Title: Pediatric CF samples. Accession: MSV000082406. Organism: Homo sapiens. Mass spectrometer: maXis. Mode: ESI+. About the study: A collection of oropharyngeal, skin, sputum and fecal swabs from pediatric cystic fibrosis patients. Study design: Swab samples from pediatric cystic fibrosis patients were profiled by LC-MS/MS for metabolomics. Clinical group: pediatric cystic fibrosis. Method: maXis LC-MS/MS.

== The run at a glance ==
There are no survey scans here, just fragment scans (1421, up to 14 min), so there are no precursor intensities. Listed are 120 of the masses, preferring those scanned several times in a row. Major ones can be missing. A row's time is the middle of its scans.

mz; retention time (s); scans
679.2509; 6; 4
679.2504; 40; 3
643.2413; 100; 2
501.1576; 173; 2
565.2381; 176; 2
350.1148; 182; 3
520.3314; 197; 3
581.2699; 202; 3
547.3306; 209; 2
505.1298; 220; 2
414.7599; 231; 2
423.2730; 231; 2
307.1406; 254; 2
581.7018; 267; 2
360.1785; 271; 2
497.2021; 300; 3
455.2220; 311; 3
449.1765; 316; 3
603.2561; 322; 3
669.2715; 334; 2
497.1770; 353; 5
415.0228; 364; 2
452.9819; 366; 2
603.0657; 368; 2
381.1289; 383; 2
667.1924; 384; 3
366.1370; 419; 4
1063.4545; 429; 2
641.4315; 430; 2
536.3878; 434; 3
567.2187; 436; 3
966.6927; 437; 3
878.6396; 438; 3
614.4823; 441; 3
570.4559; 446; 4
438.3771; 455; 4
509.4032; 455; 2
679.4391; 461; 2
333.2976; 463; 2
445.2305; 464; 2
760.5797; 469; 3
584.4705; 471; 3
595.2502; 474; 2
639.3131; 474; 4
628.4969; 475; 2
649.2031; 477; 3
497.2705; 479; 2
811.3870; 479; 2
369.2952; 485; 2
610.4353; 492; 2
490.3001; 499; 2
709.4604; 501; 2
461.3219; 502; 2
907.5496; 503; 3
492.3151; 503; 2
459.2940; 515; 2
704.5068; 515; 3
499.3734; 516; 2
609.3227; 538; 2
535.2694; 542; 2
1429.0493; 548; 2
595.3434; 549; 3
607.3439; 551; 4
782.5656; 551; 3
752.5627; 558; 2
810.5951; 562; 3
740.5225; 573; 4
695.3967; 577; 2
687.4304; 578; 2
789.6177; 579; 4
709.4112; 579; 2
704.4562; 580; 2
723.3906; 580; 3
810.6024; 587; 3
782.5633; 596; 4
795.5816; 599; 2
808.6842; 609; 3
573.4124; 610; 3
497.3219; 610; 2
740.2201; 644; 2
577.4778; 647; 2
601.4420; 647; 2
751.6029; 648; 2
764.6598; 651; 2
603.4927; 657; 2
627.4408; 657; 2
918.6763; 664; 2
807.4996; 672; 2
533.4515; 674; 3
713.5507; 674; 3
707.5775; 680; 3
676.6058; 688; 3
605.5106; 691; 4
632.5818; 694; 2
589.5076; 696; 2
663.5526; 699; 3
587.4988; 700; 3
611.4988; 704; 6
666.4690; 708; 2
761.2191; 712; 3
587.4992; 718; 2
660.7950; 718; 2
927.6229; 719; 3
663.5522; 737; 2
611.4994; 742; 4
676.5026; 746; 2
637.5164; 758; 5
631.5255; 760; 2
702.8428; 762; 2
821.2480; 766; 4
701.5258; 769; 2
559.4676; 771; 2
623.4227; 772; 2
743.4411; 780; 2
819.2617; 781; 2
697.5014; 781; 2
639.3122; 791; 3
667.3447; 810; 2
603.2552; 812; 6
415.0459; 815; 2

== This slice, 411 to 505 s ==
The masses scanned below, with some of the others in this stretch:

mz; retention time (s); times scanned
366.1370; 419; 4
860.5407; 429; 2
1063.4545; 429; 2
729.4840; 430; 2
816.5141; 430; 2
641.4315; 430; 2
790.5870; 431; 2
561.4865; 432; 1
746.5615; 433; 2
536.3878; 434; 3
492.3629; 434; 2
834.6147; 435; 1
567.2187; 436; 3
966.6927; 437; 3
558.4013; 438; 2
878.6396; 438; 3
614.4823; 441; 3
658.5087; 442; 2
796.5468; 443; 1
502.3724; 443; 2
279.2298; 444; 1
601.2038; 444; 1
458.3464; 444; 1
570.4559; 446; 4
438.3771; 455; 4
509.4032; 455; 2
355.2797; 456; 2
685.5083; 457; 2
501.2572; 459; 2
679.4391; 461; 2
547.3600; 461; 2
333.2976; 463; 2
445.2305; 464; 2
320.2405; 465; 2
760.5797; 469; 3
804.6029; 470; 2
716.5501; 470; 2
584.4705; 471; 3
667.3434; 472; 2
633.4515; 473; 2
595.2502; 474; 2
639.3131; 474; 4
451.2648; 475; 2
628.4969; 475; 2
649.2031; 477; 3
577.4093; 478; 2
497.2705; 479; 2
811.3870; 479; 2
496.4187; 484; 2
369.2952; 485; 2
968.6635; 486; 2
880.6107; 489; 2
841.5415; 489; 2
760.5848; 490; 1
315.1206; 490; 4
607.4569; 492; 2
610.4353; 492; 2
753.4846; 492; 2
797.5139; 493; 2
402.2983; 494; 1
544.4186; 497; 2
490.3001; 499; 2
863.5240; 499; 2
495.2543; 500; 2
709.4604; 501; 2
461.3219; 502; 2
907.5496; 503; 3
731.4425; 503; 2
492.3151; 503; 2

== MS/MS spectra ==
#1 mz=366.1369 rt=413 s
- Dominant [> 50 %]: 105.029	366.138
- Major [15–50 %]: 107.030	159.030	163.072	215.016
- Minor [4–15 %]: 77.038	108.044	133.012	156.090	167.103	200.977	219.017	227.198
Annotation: Fragments with one fitting formula: 108.044 C6H6NO+, 77.038 C6H5+.

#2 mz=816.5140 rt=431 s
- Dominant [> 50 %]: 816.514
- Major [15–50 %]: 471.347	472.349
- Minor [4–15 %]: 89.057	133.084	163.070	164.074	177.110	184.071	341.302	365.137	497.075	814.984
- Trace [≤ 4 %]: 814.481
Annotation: Ion formula probably C46H75NO9P+. A better scan would help confirm this.

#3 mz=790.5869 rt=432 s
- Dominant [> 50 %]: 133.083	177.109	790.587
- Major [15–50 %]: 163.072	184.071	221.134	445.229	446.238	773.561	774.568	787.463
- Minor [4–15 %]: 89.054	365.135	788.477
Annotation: Ion formula probably C39H84NO14+. A better scan would help confirm this. Much of the strong signal is not assigned to this ion.

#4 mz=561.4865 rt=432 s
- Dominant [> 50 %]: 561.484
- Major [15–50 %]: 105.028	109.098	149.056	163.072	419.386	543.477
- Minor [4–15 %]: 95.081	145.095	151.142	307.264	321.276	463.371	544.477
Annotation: Ion formula probably C36H65O4+.

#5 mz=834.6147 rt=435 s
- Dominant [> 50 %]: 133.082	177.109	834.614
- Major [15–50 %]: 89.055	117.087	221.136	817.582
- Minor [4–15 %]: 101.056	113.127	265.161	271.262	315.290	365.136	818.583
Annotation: Ion formula probably C41H88NO15+. A better scan would help confirm this. Much of the strong signal is not assigned to this ion.

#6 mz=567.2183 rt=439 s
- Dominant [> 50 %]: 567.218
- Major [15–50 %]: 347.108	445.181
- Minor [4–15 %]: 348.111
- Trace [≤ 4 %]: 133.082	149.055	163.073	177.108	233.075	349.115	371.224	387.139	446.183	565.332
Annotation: Likely formula C29H36O10 ([M+Na]+, ion C29H36NaO10+).
Fragment ions:
  567.218: C29H36NaO10+ precursor
  445.181: C22H30NaO8+
  387.139: C19H24NaO7+
  347.108: C16H20NaO7+

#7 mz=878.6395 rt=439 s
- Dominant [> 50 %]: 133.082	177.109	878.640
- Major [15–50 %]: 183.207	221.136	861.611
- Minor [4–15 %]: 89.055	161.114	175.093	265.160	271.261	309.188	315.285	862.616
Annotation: Ion formula probably C43H92NO16+. A better scan would help confirm this. Much of the strong signal is not assigned to this ion.

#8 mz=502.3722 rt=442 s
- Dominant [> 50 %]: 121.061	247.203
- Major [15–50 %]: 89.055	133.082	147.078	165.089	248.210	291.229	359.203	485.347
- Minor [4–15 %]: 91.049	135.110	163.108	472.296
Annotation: Composition C27H52NO7+; not identified further. A better scan would help confirm this. Much of the strong signal is not assigned to this ion.

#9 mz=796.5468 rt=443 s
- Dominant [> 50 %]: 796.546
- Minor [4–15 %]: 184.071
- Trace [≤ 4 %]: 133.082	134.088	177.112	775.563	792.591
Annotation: Ion formula probably C44H79NO9P+.

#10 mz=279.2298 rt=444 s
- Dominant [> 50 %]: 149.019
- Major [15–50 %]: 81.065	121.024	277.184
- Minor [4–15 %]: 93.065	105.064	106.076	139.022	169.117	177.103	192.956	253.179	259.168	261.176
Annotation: Ion formula probably C18H31O2+. A better scan would help confirm this. Much of the strong signal is not assigned to this ion.

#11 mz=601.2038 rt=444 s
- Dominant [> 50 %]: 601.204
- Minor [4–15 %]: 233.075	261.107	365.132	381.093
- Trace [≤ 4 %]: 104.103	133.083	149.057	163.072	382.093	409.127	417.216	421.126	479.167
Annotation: Ion formula probably C32H34NaO10+. A better scan would help confirm this.
Fragment ions:
  601.204: C32H34NaO10+ precursor
  417.216: C29H30NaO+
  409.127: C23H21O7+
  381.093: C19H18NaO7+
  365.132: C29H17+
  163.072: C8H12NaO2+
  149.057: C7H10NaO2+

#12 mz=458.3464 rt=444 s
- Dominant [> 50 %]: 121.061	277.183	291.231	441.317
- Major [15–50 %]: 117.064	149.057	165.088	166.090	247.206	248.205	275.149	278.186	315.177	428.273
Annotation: Ion formula probably C25H48NO6+. Much of the strong signal is not assigned to this ion.

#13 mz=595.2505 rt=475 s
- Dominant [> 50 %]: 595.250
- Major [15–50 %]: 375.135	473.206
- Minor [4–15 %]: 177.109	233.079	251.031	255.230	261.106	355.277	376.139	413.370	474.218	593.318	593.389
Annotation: Ion formula probably C31H40NaO10+. A better scan would help confirm this.

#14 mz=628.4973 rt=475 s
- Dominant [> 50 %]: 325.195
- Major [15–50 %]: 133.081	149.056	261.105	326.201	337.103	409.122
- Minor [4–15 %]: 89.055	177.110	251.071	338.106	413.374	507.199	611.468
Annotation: Ion formula probably C32H70NO10+.

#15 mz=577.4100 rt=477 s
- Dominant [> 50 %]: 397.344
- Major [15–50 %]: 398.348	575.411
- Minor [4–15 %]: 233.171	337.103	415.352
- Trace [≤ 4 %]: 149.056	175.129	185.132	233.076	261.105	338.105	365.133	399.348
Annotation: Ion formula probably C34H57O7+. A better scan would help confirm this.
Candidates for C34H56O7 [M+H]+, with the chance of each:
  CC(C)C(C)CCC(C)C1CCC2C3CC=C4CC(OC5OC(CO)C(O)C(O)C5O)CCC4(C)C3C(=O)CC12C, p=11%
  CC1CCC2(CC3CC4C5CCC6CC(OC7OC(CO)C(O)C(O)C7O)CCC6(C)C5CCC4(C)C3C2C)OC1, p=7%
  not listed, p=82%
Fragment ions:
  397.344: C28H45O+

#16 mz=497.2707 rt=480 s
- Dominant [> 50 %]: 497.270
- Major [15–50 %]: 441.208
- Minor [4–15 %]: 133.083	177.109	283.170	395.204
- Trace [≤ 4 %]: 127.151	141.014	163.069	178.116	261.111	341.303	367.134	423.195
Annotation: Composition C24H42NaO9+; not identified further. Another ion of the same compound would help confirm this.

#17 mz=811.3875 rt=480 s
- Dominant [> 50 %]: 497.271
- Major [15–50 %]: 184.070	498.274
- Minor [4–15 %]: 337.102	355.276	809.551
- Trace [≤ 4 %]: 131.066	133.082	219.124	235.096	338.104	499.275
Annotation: Likely formula C42H60O14 ([M+Na]+, ion C42H60NaO14+).
Fragment ions:
  337.102: C18H18NaO5+

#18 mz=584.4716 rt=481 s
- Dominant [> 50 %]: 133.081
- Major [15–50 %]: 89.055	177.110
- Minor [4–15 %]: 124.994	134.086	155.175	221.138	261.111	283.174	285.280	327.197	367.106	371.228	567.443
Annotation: Ion formula probably C30H66NO9+. Much of the strong signal is not assigned to this ion.

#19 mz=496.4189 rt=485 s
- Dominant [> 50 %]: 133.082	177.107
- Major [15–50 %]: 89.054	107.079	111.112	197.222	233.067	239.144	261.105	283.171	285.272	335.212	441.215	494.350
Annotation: Likely formula C26H54O7 ([M+NH4]+, ion C26H58NO7+). Much of the strong signal is not assigned to this ion.

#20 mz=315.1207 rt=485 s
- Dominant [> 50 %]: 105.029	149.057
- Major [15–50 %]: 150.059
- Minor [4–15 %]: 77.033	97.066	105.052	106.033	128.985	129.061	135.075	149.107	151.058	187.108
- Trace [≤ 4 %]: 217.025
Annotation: Composition C18H19O5+; not identified further. A better scan would help confirm this. Much of the strong signal is not assigned to this ion.

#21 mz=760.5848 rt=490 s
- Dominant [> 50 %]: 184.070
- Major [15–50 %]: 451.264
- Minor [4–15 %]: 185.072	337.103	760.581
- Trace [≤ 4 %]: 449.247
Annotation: Ion formula probably C42H83NO8P+. A better scan would help confirm this.

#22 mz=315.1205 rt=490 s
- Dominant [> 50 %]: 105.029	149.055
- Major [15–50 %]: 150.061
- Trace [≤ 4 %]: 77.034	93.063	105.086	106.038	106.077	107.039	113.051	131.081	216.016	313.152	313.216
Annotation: Composition C18H19O5+; not identified further. A better scan would help confirm this. Much of the strong signal is not assigned to this ion.

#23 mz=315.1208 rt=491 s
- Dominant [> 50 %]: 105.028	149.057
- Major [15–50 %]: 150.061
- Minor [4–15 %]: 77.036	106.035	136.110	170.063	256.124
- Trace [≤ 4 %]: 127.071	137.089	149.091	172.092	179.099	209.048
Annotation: Composition C18H19O5+; not identified further. A better scan would help confirm this. Much of the strong signal is not assigned to this ion.

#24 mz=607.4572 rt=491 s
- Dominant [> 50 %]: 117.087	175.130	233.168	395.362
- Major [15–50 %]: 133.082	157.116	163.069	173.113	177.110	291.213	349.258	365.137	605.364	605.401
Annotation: Ion formula probably C36H63O7+. A better scan would help confirm this. Much of the strong signal is not assigned to this ion.

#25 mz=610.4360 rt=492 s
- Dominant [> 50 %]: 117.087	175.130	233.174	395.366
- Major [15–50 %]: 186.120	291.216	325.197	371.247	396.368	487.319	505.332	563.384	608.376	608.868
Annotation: Unknown.

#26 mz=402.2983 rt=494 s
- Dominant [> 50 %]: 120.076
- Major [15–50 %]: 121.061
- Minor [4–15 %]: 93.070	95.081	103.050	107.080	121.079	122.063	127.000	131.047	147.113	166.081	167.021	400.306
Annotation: Composition C25H40NO3+; not identified further. Much of the strong signal is not assigned to this ion.

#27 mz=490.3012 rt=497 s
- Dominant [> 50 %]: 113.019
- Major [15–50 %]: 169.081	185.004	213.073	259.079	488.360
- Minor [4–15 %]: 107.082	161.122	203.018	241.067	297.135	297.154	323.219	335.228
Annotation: Ion formula probably C24H44NO9+. A better scan would help confirm this. Much of the strong signal is not assigned to this ion.

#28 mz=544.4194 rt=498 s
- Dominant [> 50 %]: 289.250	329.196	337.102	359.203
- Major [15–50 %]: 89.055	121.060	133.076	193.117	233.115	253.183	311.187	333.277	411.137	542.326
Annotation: Ion formula probably C30H58NO7+. A better scan would help confirm this. Much of the strong signal is not assigned to this ion.

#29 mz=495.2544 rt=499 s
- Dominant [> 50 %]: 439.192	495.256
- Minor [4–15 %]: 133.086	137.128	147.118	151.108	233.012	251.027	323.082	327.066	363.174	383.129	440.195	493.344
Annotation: Precursor loses C4H8 to 439.192.

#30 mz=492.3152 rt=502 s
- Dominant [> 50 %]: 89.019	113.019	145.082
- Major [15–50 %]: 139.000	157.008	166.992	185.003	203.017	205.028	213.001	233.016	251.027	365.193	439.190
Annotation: Composition C24H46NO9+; not identified further. A better scan would help confirm this. Much of the strong signal is not assigned to this ion.

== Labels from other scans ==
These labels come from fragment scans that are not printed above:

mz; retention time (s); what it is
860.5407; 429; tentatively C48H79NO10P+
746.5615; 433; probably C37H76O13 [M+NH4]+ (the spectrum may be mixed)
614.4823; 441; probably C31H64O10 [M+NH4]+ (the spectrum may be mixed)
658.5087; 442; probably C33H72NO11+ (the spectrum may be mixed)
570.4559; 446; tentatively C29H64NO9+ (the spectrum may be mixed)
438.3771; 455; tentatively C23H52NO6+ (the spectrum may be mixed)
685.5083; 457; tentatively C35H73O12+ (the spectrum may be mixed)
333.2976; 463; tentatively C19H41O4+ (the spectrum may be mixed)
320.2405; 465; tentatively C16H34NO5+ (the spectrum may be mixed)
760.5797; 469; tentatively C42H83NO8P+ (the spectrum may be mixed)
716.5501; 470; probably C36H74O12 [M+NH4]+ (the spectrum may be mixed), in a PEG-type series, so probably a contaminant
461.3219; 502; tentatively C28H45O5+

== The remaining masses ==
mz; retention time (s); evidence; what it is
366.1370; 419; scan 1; not assigned
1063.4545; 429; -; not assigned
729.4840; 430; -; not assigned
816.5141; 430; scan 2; tentatively C46H75NO9P+
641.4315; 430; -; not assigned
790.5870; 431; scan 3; tentatively C39H84NO14+ (the spectrum may be mixed)
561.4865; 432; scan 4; tentatively C36H65O4+
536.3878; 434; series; probably an ethoxylated polymer, in a series with steps of C2H4O
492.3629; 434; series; probably an ethoxylated polymer, in a series with steps of C2H4O
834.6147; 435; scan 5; tentatively C41H88NO15+ (the spectrum may be mixed)
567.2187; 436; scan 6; probably C29H36O10 [M+Na]+
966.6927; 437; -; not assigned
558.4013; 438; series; probably an ethoxylated polymer, in a series with steps of C2H4O
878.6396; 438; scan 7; tentatively C43H92NO16+ (the spectrum may be mixed)
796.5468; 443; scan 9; tentatively C44H79NO9P+
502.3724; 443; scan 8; probably C27H52NO7+ (the spectrum may be mixed)
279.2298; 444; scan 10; tentatively C18H31O2+ (the spectrum may be mixed)
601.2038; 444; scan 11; tentatively C32H34NaO10+
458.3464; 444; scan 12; tentatively C25H48NO6+ (the spectrum may be mixed)
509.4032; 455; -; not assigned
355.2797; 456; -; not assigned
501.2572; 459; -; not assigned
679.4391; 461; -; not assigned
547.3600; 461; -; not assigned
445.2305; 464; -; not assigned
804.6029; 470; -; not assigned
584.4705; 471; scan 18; tentatively C30H66NO9+ (the spectrum may be mixed), in a PEG-type series, so probably a contaminant
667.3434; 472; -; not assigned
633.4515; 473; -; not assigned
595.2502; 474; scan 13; tentatively C31H40NaO10+
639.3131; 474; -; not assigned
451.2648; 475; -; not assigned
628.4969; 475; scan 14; tentatively C32H70NO10+, in a PEG-type series, so probably a contaminant
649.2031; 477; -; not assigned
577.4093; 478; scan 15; tentatively C34H57O7+
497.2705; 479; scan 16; probably C24H42NaO9+
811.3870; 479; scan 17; probably C42H60O14 [M+Na]+
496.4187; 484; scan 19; probably C26H54O7 [M+NH4]+ (the spectrum may be mixed), in a PEG-type series, so probably a contaminant
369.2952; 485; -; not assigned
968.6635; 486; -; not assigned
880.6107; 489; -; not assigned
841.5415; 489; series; probably an ethoxylated polymer, in a series with steps of C2H4O
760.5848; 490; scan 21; tentatively C42H83NO8P+
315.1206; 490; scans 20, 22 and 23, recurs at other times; probably C18H19O5+ (the spectrum may be mixed) (perhaps background, or a peak's tail)
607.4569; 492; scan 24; tentatively C36H63O7+ (the spectrum may be mixed)
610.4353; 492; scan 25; not assigned
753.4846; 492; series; probably an ethoxylated polymer, in a series with steps of C2H4O
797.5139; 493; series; probably an ethoxylated polymer, in a series with steps of C2H4O
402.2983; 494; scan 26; probably C25H40NO3+ (the spectrum may be mixed)
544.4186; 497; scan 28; tentatively C30H58NO7+ (the spectrum may be mixed)
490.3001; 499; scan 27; tentatively C24H44NO9+ (the spectrum may be mixed)
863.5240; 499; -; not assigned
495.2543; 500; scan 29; not assigned
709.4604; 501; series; probably an ethoxylated polymer, in a series with steps of C2H4O
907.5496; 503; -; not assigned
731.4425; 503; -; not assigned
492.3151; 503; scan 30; probably C24H46NO9+ (the spectrum may be mixed)